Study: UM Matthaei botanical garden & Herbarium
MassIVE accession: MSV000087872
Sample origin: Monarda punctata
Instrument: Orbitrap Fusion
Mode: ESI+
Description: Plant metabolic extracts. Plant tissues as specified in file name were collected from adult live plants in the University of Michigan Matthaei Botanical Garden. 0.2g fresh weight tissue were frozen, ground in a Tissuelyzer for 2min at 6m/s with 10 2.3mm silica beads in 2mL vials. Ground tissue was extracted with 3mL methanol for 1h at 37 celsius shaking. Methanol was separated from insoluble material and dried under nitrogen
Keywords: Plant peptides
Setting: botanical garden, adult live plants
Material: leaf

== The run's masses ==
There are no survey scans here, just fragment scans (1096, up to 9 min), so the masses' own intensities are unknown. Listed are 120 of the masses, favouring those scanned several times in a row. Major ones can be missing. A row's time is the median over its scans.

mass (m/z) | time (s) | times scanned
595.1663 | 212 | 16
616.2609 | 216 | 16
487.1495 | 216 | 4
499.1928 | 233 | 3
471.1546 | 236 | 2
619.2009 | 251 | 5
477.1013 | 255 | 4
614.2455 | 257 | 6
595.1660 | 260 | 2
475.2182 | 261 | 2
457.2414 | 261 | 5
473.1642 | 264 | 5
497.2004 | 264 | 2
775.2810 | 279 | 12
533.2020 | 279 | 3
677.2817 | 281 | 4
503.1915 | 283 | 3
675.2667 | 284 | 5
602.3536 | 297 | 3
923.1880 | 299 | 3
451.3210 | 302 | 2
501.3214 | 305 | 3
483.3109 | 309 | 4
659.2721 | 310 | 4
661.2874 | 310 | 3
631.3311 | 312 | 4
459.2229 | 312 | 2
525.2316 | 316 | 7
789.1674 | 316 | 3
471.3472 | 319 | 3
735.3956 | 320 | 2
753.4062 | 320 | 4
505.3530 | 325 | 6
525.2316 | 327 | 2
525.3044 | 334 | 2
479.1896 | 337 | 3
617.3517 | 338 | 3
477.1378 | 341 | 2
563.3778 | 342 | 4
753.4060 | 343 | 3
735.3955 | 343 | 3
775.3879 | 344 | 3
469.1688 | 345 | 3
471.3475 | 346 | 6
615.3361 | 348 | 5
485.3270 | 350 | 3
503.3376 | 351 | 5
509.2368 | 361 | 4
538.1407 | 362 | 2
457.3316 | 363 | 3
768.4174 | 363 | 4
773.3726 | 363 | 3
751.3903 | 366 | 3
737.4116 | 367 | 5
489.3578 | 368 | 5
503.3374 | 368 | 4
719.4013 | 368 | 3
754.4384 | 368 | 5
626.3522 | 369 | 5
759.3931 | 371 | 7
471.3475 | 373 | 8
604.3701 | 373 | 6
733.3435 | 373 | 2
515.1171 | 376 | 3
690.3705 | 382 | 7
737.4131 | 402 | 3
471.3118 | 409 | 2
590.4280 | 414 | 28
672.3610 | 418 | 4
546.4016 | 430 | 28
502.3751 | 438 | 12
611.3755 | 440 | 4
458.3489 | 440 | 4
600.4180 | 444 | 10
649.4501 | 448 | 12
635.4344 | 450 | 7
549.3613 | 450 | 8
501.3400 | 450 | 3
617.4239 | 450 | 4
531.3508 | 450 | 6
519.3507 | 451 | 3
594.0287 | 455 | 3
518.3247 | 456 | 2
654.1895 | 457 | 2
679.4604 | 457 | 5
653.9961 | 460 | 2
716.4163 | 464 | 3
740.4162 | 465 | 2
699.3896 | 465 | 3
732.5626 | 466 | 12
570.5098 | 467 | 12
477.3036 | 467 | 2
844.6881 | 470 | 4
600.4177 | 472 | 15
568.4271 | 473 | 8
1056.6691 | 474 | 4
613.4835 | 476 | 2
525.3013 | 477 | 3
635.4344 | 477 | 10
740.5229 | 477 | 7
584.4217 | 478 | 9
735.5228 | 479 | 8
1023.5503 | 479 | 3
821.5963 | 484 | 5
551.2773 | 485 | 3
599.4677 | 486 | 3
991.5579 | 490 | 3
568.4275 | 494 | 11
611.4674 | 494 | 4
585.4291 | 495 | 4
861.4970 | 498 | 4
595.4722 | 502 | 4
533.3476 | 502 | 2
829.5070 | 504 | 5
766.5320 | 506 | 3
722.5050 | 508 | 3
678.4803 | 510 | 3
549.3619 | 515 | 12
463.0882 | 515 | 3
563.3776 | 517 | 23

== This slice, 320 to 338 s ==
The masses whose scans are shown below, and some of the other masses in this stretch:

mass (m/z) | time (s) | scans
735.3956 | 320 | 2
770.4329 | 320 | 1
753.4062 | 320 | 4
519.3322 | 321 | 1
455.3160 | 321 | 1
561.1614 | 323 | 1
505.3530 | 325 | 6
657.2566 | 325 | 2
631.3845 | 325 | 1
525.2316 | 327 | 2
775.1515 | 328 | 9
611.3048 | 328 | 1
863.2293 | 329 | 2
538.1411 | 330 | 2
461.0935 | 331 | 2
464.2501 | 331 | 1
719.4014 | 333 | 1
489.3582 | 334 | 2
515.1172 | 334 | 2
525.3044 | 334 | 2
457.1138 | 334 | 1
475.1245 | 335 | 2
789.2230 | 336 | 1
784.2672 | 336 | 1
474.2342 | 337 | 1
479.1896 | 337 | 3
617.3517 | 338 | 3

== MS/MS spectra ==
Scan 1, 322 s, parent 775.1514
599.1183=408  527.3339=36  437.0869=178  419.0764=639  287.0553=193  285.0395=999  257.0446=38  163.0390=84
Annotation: Ion formula probably C38H31O18+.
Assigned peaks:
- 163.0390: C9H7O3+
- 285.0395: C15H9O6+
- 287.0553: C15H11O6+
- 419.0764: C23H15O8+
- 437.0869: C23H17O9+
- 599.1183: C32H23O12+ loss of C6H8O6

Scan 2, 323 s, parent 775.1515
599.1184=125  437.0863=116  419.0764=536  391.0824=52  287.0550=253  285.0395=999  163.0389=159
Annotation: Ion formula probably C38H31O18+.
Assigned peaks:
- 163.0389: C9H7O3+
- 285.0395: C15H9O6+
- 287.0550: C15H11O6+
- 391.0824: C22H15O7+
- 419.0764: C23H15O8+
- 437.0863: C23H17O9+
- 599.1184: C32H23O12+ loss of C6H8O6

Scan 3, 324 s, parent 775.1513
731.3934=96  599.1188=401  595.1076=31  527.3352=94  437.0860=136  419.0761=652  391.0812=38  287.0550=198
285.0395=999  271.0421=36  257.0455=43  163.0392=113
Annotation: Ion formula probably C38H31O18+.
Assigned peaks:
- 163.0392: C9H7O3+
- 257.0455: C14H9O5+
- 285.0395: C15H9O6+
- 287.0550: C15H11O6+
- 419.0761: C23H15O8+
- 437.0860: C23H17O9+
- 599.1188: C32H23O12+ loss of C6H8O6

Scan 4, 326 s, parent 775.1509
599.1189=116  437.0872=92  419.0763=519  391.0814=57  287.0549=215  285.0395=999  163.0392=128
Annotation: Ion formula probably C38H31O18+.
Assigned peaks:
- 163.0392: C9H7O3+
- 285.0395: C15H9O6+
- 287.0549: C15H11O6+
- 391.0814: C22H15O7+
- 419.0763: C23H15O8+
- 437.0872: C23H17O9+
- 599.1189: C32H23O12+ loss of C6H8O6

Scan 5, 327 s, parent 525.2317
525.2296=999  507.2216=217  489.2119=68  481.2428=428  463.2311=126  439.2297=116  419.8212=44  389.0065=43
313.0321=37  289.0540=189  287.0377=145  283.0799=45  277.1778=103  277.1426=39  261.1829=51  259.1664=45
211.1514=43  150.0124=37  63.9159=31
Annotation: C24H38NaO11+; most likely C24H38O11 as [M+Na]+. No structure assigned. A better scan would help confirm this.
Assigned peaks:
- 259.1664: C15H24NaO2+
- 261.1829: C15H26NaO2+
- 277.1426: C14H22NaO4+
- 277.1778: C15H26NaO3+
- 283.0799: C11H16NaO7+
- 287.0377: C9H12NaO9+
- 289.0540: C9H14NaO9+
- 439.2297: C21H36NaO8+ loss of C3H2O3
- 463.2311: C23H36NaO8+ loss of CH2O3
- 481.2428: C23H38NaO9+ loss of CO2
- 507.2216: C24H36NaO10+ loss of H2O
- 525.2296: C24H38NaO11+ (precursor)

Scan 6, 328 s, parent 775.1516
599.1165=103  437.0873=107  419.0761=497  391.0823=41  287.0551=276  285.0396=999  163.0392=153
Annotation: Ion formula probably C38H31O18+.
Assigned peaks:
- 163.0392: C9H7O3+
- 285.0396: C15H9O6+
- 287.0551: C15H11O6+
- 391.0823: C22H15O7+
- 419.0761: C23H15O8+
- 437.0873: C23H17O9+

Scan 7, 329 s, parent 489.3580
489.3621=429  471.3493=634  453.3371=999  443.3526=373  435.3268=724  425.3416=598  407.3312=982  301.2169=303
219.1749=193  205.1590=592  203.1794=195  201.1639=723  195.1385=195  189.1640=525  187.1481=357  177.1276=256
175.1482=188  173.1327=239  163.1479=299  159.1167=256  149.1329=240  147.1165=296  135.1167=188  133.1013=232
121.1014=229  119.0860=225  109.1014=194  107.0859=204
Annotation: Ion formula C30H49O5+; adduct and structure open. Class: Prenol lipids.
Assigned peaks:
- 107.0859: C8H11+
- 109.1014: C8H13+
- 119.0860: C9H11+
- 121.1014: C9H13+
- 133.1013: C10H13+
- 135.1167: C10H15+
- 147.1165: C11H15+
- 149.1329: C11H17+
- 159.1167: C12H15+
- 163.1479: C12H19+
- 173.1327: C13H17+
- 175.1482: C13H19+
- 177.1276: C12H17O+
- 187.1481: C14H19+
- 189.1640: C14H21+
- 195.1385: C12H19O2+
- 201.1639: C15H21+
- 203.1794: C15H23+
- 205.1590: C14H21O+
- 219.1749: C15H23O+
- 301.2169: C20H29O2+ loss of C10H20O3
- 407.3312: C29H43O+
- 425.3416: C29H45O2+ loss of CH2O2 + H2O
- 435.3268: C30H43O2+ loss of 3 H2O
- 443.3526: C29H47O3+ loss of CH2O2
- 453.3371: C30H45O3+ loss of 2 H2O
- 471.3493: C30H47O4+ loss of H2O
- 489.3621: C30H49O5+ (precursor)

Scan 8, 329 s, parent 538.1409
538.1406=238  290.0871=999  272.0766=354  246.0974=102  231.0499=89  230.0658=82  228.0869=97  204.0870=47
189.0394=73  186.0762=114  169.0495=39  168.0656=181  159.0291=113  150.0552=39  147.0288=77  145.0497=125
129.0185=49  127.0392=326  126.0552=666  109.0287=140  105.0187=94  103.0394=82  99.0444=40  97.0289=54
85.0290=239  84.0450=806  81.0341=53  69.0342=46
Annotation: Ion formula probably C20H28NO16+.
Assigned peaks:
- 69.0342: C4H5O+
- 81.0341: C5H5O+
- 84.0450: C4H6NO+
- 85.0290: C4H5O2+
- 97.0289: C5H5O2+
- 99.0444: C5H7O2+
- 103.0394: C4H7O3+
- 105.0187: C3H5O4+
- 109.0287: C6H5O2+
- 126.0552: C6H8NO2+
- 127.0392: C6H7O3+
- 129.0185: C5H5O4+
- 145.0497: C6H9O4+
- 147.0288: C5H7O5+
- 159.0291: C6H7O5+
- 168.0656: C8H10NO3+
- 186.0762: C8H12NO4+
- 189.0394: C7H9O6+
- 204.0870: C8H14NO5+
- 228.0869: C10H14NO5+
- 230.0658: C9H12NO6+
- 231.0499: C9H11O7+
- 246.0974: C10H16NO6+
- 272.0766: C11H14NO7+
- 290.0871: C11H16NO8+
- 538.1406: C20H28NO16+ (precursor)

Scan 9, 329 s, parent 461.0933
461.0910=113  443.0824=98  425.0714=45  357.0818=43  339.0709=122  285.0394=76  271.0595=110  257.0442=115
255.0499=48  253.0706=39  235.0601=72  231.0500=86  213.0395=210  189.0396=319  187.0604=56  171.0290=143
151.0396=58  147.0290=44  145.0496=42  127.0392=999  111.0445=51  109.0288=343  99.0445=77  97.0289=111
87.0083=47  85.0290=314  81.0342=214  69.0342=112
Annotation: Ion formula probably C18H21O14+.
Assigned peaks:
- 69.0342: C4H5O+
- 81.0342: C5H5O+
- 85.0290: C4H5O2+
- 87.0083: C3H3O3+
- 97.0289: C5H5O2+
- 99.0445: C5H7O2+
- 109.0288: C6H5O2+
- 111.0445: C6H7O2+
- 127.0392: C6H7O3+
- 145.0496: C6H9O4+
- 147.0290: C5H7O5+
- 151.0396: C8H7O3+
- 171.0290: C7H7O5+
- 187.0604: C8H11O5+
- 189.0396: C7H9O6+
- 213.0395: C9H9O6+
- 231.0500: C9H11O7+
- 235.0601: C12H11O5+
- 255.0499: C11H11O7+
- 271.0595: C15H11O5+
- 285.0394: C15H9O6+
- 339.0709: C15H15O9+ loss of C3H6O5
- 357.0818: C15H17O10+ loss of C3H4O4
- 425.0714: C18H17O12+ loss of 2 H2O
- 443.0824: C18H19O13+ loss of H2O
- 461.0910: C18H21O14+ (precursor)

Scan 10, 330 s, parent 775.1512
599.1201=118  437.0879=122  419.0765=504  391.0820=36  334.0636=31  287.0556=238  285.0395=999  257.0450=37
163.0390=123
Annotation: Ion formula probably C38H31O18+.
Assigned peaks:
- 163.0390: C9H7O3+
- 285.0395: C15H9O6+
- 287.0556: C15H11O6+
- 419.0765: C23H15O8+
- 437.0879: C23H17O9+
- 599.1201: C32H23O12+ loss of C6H8O6

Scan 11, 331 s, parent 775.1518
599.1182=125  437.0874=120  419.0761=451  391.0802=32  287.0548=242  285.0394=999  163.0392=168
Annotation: Ion formula probably C38H31O18+.
Assigned peaks:
- 163.0392: C9H7O3+
- 285.0394: C15H9O6+
- 287.0548: C15H11O6+
- 419.0761: C23H15O8+
- 437.0874: C23H17O9+
- 599.1182: C32H23O12+ loss of C6H8O6

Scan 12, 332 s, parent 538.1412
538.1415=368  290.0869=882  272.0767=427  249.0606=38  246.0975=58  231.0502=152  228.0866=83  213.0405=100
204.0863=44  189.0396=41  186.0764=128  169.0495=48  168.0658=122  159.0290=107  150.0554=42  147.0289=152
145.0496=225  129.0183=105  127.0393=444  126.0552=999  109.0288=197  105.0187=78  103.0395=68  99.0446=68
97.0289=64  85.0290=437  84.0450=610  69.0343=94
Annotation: Ion formula probably C20H28NO16+.
Assigned peaks:
- 69.0343: C4H5O+
- 84.0450: C4H6NO+
- 85.0290: C4H5O2+
- 97.0289: C5H5O2+
- 99.0446: C5H7O2+
- 103.0395: C4H7O3+
- 105.0187: C3H5O4+
- 109.0288: C6H5O2+
- 126.0552: C6H8NO2+
- 127.0393: C6H7O3+
- 129.0183: C5H5O4+
- 145.0496: C6H9O4+
- 147.0289: C5H7O5+
- 150.0554: C8H8NO2+
- 159.0290: C6H7O5+
- 168.0658: C8H10NO3+
- 169.0495: C8H9O4+
- 186.0764: C8H12NO4+
- 189.0396: C7H9O6+
- 204.0863: C8H14NO5+
- 213.0405: C9H9O6+
- 228.0866: C10H14NO5+
- 231.0502: C9H11O7+
- 246.0975: C10H16NO6+
- 272.0767: C11H14NO7+
- 290.0869: C11H16NO8+
- 538.1415: C20H28NO16+ (precursor)

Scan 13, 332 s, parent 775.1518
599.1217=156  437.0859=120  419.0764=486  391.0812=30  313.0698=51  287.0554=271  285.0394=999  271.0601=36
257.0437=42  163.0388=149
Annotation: Ion formula probably C38H31O18+.
Assigned peaks:
- 163.0388: C9H7O3+
- 285.0394: C15H9O6+
- 287.0554: C15H11O6+
- 419.0764: C23H15O8+
- 437.0859: C23H17O9+
- 599.1217: C32H23O12+ loss of C6H8O6

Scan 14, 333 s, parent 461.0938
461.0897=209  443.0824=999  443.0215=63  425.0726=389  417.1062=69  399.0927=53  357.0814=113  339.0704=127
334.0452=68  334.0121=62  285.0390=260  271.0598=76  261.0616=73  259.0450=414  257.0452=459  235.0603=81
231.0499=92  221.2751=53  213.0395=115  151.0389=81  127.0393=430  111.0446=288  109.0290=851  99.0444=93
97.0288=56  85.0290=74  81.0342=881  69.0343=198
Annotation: Ion formula probably C18H21O14+. A better scan would help confirm this.
Assigned peaks:
- 69.0343: C4H5O+
- 81.0342: C5H5O+
- 85.0290: C4H5O2+
- 97.0288: C5H5O2+
- 99.0444: C5H7O2+
- 109.0290: C6H5O2+
- 111.0446: C6H7O2+
- 127.0393: C6H7O3+
- 151.0389: C8H7O3+
- 213.0395: C9H9O6+
- 231.0499: C9H11O7+
- 235.0603: C12H11O5+
- 259.0450: C10H11O8+
- 261.0616: C10H13O8+
- 271.0598: C15H11O5+
- 285.0390: C15H9O6+
- 339.0704: C15H15O9+ loss of C3H6O5
- 357.0814: C15H17O10+ loss of C3H4O4
- 399.0927: C17H19O11+ loss of CH2O3
- 425.0726: C18H17O12+ loss of 2 H2O
- 443.0824: C18H19O13+ loss of H2O
- 461.0897: C18H21O14+ (precursor)

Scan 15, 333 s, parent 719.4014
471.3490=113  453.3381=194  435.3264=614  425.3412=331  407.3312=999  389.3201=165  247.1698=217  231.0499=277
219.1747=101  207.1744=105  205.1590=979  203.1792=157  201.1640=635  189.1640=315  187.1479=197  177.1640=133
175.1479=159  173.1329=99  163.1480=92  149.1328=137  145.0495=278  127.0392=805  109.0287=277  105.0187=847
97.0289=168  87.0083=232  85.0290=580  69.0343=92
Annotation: Ion formula C39H59O12+; adduct and structure open.
Assigned peaks:
- 69.0343: C4H5O+
- 85.0290: C4H5O2+
- 87.0083: C3H3O3+
- 97.0289: C5H5O2+
- 105.0187: C3H5O4+
- 109.0287: C6H5O2+
- 127.0392: C6H7O3+
- 145.0495: C6H9O4+
- 149.1328: C11H17+
- 163.1480: C12H19+
- 173.1329: C13H17+
- 175.1479: C13H19+
- 177.1640: C13H21+
- 187.1479: C14H19+
- 189.1640: C14H21+
- 201.1640: C15H21+
- 203.1792: C15H23+
- 205.1590: C14H21O+
- 207.1744: C14H23O+
- 219.1747: C15H23O+
- 231.0499: C9H11O7+
- 247.1698: C16H23O2+
- 389.3201: C29H41+
- 407.3312: C29H43O+
- 425.3412: C29H45O2+
- 435.3264: C30H43O2+
- 453.3381: C30H45O3+
- 471.3490: C30H47O4+

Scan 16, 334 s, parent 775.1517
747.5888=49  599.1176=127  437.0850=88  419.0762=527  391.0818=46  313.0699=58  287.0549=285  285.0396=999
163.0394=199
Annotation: Ion formula probably C38H31O18+.
Assigned peaks:
- 163.0394: C9H7O3+
- 285.0396: C15H9O6+
- 287.0549: C15H11O6+
- 391.0818: C22H15O7+
- 419.0762: C23H15O8+
- 599.1176: C32H23O12+ loss of C6H8O6

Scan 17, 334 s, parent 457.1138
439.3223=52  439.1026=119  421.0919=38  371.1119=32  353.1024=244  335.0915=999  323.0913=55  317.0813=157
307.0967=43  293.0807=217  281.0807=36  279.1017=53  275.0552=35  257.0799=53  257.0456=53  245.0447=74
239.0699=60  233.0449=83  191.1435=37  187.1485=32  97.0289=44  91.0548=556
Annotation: Ion formula probably C23H21O10+.
Assigned peaks:
- 91.0548: C7H7+
- 97.0289: C5H5O2+
- 233.0449: C12H9O5+
- 239.0699: C15H11O3+
- 245.0447: C13H9O5+
- 257.0456: C14H9O5+
- 279.1017: C18H15O3+ loss of C5H6O7
- 293.0807: C18H13O4+ loss of C5H8O6
- 307.0967: C19H15O4+ loss of C4H6O6
- 317.0813: C20H13O4+ loss of C3H8O6
- 323.0913: C19H15O5+ loss of C4H6O5
- 335.0915: C20H15O5+ loss of C3H6O5
- 353.1024: C20H17O6+ loss of C3H4O4
- 439.1026: C23H19O9+ loss of H2O

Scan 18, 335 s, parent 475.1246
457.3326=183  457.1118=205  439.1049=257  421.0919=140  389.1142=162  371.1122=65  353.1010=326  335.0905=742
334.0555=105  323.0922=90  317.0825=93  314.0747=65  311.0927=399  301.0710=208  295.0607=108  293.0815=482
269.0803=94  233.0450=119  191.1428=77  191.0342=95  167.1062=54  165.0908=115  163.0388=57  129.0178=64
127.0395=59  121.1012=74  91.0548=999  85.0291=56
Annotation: Ion formula probably C23H23O11+.
Assigned peaks:
- 85.0291: C4H5O2+
- 91.0548: C7H7+
- 121.1012: C9H13+
- 127.0395: C6H7O3+
- 129.0178: C5H5O4+
- 163.0388: C9H7O3+
- 165.0908: C10H13O2+
- 167.1062: C10H15O2+
- 191.0342: C10H7O4+
- 233.0450: C12H9O5+
- 269.0803: C16H13O4+
- 293.0815: C18H13O4+ loss of C5H10O7
- 295.0607: C17H11O5+ loss of C6H12O6
- 301.0710: C16H13O6+ loss of C7H10O5
- 311.0927: C18H15O5+ loss of C5H8O6
- 317.0825: C20H13O4+
- 323.0922: C19H15O5+ loss of C4H8O6
- 371.1122: C20H19O7+ loss of C3H4O4
- 421.0919: C23H17O8+ loss of 3 H2O
- 439.1049: C23H19O9+ loss of 2 H2O

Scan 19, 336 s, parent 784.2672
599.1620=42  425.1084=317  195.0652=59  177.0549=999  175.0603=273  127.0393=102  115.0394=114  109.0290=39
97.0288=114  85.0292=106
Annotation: By mass alone: 127.0393 C6H7O3+, 115.0394 C5H7O3+, 97.0288 C5H5O2+, 85.0292 C4H5O2+. No confident formula. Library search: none.

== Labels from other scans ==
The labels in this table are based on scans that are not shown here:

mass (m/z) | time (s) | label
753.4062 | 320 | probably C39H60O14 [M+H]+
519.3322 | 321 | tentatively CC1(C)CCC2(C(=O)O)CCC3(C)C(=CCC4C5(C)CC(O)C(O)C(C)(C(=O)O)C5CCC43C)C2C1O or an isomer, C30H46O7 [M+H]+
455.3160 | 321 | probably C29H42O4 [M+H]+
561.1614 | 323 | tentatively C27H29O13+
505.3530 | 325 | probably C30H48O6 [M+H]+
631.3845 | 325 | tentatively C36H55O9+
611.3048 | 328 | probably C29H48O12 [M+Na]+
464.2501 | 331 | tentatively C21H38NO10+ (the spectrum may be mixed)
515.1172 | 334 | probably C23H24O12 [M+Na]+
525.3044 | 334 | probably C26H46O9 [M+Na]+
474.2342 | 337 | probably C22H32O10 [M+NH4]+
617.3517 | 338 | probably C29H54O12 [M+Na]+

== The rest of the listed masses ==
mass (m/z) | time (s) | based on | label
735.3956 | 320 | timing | probably [M+H-H2O]+ of the molecule that gives 753.4062 (C39H60O14)
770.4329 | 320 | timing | probably [M+NH4]+ of the molecule that gives 753.4062 (C39H60O14)
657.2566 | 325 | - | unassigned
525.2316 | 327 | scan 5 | probably C24H38O11 [M+Na]+
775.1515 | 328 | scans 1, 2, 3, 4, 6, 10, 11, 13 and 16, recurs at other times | tentatively C38H31O18+ (perhaps background, or a peak's tail)
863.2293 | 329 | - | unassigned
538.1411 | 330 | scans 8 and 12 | tentatively C20H28NO16+
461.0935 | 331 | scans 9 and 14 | tentatively C18H21O14+
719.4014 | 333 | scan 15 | C39H59O12+
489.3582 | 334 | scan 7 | C30H49O5+
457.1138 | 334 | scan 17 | tentatively C23H21O10+
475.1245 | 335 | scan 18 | tentatively C23H23O11+
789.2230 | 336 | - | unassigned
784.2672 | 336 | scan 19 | unassigned
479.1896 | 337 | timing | probably [M+Na]+ of the molecule that gives 474.2342 (C22H32O10)

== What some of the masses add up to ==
- At 320 s, 3 masses probably come from one molecule, C39H60O14: 753.4062 [M+H]+, 770.4329 [M+NH4]+ and 735.3956 [M+H-H2O]+.
- At 337 s, 2 masses probably come from one molecule, C22H32O10: 474.2342 [M+NH4]+ and 479.1896 [M+Na]+.